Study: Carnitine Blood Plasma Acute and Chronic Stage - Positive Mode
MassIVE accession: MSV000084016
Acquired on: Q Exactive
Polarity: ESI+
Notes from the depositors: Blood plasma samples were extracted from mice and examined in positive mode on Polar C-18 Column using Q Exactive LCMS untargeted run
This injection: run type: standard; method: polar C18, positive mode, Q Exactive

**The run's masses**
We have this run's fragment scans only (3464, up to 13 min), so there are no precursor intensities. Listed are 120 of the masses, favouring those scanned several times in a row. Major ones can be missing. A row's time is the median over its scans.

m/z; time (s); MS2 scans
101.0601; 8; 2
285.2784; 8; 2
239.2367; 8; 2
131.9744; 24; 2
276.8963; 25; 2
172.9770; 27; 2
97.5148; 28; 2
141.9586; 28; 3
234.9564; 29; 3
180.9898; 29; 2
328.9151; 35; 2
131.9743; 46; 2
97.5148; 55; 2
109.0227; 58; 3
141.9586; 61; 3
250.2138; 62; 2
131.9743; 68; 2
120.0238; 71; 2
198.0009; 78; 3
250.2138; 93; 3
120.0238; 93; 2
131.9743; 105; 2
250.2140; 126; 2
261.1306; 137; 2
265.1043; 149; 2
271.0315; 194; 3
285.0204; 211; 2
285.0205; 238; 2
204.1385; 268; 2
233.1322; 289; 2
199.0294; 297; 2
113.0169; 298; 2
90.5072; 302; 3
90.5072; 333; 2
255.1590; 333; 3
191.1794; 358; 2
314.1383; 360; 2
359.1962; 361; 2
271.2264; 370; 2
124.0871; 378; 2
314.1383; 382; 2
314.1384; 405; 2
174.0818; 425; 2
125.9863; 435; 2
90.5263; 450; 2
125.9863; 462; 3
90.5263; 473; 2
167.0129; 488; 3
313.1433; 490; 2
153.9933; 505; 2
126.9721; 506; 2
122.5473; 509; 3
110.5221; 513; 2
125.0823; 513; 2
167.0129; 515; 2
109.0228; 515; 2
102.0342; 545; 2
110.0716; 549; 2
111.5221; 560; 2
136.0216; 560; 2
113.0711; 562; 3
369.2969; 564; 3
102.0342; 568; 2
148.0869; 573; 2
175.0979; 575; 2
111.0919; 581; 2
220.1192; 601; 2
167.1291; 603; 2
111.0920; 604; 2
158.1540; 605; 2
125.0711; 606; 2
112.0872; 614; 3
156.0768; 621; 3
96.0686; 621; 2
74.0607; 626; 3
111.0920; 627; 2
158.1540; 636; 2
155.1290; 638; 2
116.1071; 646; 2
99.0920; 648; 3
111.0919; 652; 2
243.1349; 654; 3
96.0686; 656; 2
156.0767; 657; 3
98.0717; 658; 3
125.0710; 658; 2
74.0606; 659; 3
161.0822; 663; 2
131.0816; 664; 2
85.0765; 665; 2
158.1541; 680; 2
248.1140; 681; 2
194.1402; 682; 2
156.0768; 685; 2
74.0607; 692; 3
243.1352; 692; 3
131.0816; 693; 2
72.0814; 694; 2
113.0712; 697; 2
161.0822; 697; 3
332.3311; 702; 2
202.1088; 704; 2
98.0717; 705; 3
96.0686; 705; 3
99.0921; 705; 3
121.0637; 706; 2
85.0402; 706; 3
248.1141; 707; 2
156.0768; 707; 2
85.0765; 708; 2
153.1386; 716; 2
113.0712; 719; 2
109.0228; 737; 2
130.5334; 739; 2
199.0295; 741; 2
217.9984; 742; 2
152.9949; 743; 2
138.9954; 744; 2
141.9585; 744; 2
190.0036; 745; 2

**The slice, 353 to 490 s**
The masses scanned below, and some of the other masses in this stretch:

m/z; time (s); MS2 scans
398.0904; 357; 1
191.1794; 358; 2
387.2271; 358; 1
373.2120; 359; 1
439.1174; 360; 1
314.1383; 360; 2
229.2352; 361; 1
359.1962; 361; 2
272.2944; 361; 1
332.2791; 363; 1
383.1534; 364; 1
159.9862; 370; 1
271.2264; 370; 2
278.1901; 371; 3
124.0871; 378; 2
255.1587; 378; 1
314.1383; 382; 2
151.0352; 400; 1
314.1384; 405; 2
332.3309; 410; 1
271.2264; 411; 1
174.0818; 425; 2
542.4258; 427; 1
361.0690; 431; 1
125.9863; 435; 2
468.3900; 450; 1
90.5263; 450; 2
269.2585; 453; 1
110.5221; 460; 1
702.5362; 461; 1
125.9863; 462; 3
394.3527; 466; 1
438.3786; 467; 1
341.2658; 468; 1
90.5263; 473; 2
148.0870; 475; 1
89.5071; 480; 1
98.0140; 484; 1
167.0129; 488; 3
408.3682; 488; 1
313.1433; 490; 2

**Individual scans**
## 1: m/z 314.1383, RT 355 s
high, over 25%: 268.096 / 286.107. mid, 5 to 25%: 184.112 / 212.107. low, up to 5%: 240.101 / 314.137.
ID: Likely Coumarin 314, CCOC(=O)c1cc2cc3c4c(c2oc1=O)CCCN4CCC3 (C18H19NO4, [M+H]+).

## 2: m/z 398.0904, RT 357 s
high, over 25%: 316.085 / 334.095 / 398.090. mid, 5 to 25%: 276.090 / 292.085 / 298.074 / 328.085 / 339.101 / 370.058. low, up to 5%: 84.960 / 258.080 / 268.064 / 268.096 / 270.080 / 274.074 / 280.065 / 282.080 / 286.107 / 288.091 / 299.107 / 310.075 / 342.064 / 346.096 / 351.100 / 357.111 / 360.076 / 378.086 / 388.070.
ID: Tentative formulas, best first: C17H20NO8S+ 0.47. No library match.

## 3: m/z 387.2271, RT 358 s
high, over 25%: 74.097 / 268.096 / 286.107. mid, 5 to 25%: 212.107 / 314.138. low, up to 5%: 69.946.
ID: Ion C22H31N2O4+, likely [M+H]+ of C22H30N2O4; structure open.
Peaks:
  m/z 74.097 C4H12N+
  m/z 212.107 C14H14NO+
  m/z 286.107 C16H16NO4+

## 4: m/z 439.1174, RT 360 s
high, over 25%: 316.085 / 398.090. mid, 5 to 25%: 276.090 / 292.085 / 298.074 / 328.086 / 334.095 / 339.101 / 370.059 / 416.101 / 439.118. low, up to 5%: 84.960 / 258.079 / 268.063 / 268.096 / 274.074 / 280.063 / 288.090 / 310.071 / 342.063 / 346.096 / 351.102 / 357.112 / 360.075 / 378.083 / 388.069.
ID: Tentative formulas, best first: C19H23N2O8S+ 0.20. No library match.

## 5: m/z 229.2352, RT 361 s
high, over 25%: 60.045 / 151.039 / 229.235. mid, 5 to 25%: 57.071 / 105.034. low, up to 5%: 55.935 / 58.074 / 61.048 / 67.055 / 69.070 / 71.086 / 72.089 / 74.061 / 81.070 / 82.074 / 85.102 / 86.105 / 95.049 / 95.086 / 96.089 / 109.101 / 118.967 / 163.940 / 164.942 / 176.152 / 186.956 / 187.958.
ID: Ion formula C14H30NO+; adduct and structure open. What was isolated is the M+1 isotope of that ion.

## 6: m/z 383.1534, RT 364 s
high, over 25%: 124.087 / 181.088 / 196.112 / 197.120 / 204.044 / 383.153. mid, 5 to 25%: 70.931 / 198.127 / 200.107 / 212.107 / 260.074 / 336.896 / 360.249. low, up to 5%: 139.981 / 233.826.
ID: Tentative composition C20H23N4O2S+. Class: Benzene and substituted derivatives.
Peaks:
  m/z 124.087 C6H10N3+
  m/z 197.120 C14H15N+•
  m/z 198.127 C14H16N+
  m/z 200.107 C13H14NO+
  m/z 212.107 C14H14NO+
  m/z 260.074 C14H14NO2S+
  m/z 383.153 precursor

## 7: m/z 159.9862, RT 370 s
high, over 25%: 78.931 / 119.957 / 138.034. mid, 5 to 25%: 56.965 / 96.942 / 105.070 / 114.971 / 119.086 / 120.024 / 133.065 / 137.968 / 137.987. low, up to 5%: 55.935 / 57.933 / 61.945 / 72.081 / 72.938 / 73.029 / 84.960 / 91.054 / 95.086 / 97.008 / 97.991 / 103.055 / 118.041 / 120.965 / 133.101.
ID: Formula: undetermined. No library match.

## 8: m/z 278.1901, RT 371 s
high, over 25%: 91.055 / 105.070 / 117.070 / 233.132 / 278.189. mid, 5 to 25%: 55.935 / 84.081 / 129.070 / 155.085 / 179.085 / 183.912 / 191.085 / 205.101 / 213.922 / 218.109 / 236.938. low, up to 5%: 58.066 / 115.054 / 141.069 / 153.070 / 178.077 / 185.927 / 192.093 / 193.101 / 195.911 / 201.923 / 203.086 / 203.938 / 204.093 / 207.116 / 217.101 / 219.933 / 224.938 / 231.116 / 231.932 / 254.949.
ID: Losses from the precursor: C2H7N to 233.132. Tentative formulas, best first: C20H24N+ 0.91. Top candidate: [M+H]+ of C20H23N. Assuming C20H24N+: peaks explained: 233.132 C18H17+, 205.101 C16H13+, 193.101 C15H13+, 191.085 C15H11+, 179.085 C14H11+, 155.085 C12H11+, 129.070 C10H9+, 117.070 C9H9+, 115.054 C9H7+, 105.070 C8H9+, 91.055 C7H7+, 84.081 C5H10N+, 58.066 C3H8N+. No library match.

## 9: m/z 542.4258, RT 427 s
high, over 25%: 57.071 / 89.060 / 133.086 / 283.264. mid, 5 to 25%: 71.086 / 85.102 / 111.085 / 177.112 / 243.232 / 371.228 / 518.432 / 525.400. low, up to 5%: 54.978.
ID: Tentatively CCCCCCCCCCCOCCOCCOCCOCCOCCOCCOCCOCCO or a related isomer (C27H56O9, [M+NH4]+). Class: Organooxygen compounds.
Peaks:
  m/z 57.071 C4H9+
  m/z 71.086 C5H11+
  m/z 85.102 C6H13+
  m/z 89.060 C4H9O2+
  m/z 133.086 C6H13O3+
  m/z 177.112 C8H17O4+
  m/z 243.232 C15H31O2+
  m/z 283.264 C18H35O2+
  m/z 371.228 C16H35O9+
  m/z 525.400 C27H57O9+

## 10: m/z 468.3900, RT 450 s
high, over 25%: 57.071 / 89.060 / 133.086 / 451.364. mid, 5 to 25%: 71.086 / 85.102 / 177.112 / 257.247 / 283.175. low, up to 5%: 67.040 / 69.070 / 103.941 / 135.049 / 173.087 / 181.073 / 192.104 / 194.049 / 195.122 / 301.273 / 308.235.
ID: Tentatively Hexaethylene glycol monododecyl ether, CCCCCCCCCCCCOCCOCCOCCOCCOCCOCCO or a related isomer (C24H50O7, [M+NH4]+). Class: Organooxygen compounds.
Peaks:
  m/z 57.071 C4H9+
  m/z 71.086 C5H11+
  m/z 85.102 C6H13+
  m/z 283.175 C12H27O7+
  m/z 451.364 C24H51O7+

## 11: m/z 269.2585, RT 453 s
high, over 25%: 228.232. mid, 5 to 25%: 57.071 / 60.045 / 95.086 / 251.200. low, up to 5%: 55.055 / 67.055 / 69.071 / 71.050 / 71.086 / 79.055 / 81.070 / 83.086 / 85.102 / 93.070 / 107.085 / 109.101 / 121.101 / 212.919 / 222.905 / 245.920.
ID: Tentative composition C16H33N2O+. Another ion of the same compound would help confirm this.
Peaks:
  m/z 57.071 C4H9+
  m/z 60.045 C2H6NO+
  m/z 67.055 C5H7+
  m/z 71.086 C5H11+
  m/z 81.070 C6H9+
  m/z 95.086 C7H11+
  m/z 228.232 C14H30NO+

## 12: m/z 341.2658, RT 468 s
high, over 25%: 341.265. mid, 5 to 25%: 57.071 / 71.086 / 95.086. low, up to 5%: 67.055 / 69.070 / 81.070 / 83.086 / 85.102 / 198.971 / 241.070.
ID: Low-mass fragments fit 95.086 C7H11+, 85.102 C6H13+, 83.086 C6H11+, 81.070 C6H9+, 71.086 C5H11+, 69.070 C5H9+, 67.055 C5H7+, 57.071 C4H9+. Tentative formulas, best first: C18H38NaO4+ 0.25. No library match.

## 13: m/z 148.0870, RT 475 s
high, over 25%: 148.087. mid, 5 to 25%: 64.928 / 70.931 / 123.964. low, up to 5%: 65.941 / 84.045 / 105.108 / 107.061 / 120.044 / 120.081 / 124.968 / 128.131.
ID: Tentative composition C8H10N3+. This spectrum alone may not be enough to confirm it.

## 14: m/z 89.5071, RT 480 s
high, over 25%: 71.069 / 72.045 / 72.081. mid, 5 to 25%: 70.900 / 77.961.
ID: Formula: undetermined. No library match.

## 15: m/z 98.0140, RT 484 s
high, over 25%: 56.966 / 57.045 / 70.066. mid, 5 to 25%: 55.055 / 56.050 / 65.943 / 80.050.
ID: Formula: undetermined. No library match.

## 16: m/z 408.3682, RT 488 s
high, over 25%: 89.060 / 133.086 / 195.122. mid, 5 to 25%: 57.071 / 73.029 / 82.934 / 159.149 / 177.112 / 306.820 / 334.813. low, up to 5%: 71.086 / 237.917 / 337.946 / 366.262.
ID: Tentatively 2-[2-[2-(2-tetradecoxyethoxy)ethoxy]ethoxy]ethanol, CCCCCCCCCCCCCCOCCOCCOCCOCCO or a related isomer (C22H46O5, [M+NH4]+). Class: Organooxygen compounds.
Peaks:
  m/z 57.071 C4H9+
  m/z 71.086 C5H11+
  m/z 73.029 C3H5O2+
  m/z 195.122 C8H19O5+

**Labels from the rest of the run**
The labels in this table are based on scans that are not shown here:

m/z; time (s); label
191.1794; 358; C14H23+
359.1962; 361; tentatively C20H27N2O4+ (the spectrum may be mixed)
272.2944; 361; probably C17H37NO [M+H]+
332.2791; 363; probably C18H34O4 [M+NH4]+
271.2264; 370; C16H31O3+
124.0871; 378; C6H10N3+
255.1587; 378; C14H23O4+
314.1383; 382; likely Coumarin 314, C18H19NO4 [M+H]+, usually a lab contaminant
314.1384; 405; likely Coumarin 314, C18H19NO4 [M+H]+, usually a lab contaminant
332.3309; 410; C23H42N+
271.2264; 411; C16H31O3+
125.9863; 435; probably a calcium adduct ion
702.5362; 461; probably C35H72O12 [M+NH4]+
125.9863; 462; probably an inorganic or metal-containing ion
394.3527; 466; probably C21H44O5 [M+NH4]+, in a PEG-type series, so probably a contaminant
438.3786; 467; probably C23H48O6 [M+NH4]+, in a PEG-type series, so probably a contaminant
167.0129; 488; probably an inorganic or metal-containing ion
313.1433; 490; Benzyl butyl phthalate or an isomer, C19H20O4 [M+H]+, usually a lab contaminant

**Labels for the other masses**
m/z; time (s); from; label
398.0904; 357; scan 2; unknown
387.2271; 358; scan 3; probably C22H30N2O4 [M+H]+
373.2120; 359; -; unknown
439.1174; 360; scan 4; unknown
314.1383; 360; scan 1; likely Coumarin 314, C18H19NO4 [M+H]+, usually a lab contaminant
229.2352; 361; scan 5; perhaps an isotope peak of C14H30NO+
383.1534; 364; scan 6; tentatively C20H23N4O2S+
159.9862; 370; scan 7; unknown
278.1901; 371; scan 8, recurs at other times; unknown (perhaps background, or a peak's tail)
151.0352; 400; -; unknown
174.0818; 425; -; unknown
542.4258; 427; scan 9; tentatively CCCCCCCCCCCOCCOCCOCCOCCOCCOCCOCCOCCO or an isomer, C27H56O9 [M+NH4]+, usually a lab contaminant
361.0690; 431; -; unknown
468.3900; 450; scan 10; tentatively Hexaethylene glycol monododecyl ether or an isomer, C24H50O7 [M+NH4]+, usually a lab contaminant
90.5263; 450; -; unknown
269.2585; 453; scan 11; tentatively C16H33N2O+
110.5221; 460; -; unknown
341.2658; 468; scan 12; unknown
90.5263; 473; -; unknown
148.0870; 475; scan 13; tentatively C8H10N3+
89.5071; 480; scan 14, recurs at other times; unknown (perhaps background, or a peak's tail)
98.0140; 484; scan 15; unknown
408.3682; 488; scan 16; tentatively 2-[2-[2-(2-tetradecoxyethoxy)ethoxy]ethoxy]ethanol or an isomer, C22H46O5 [M+NH4]+, usually a lab contaminant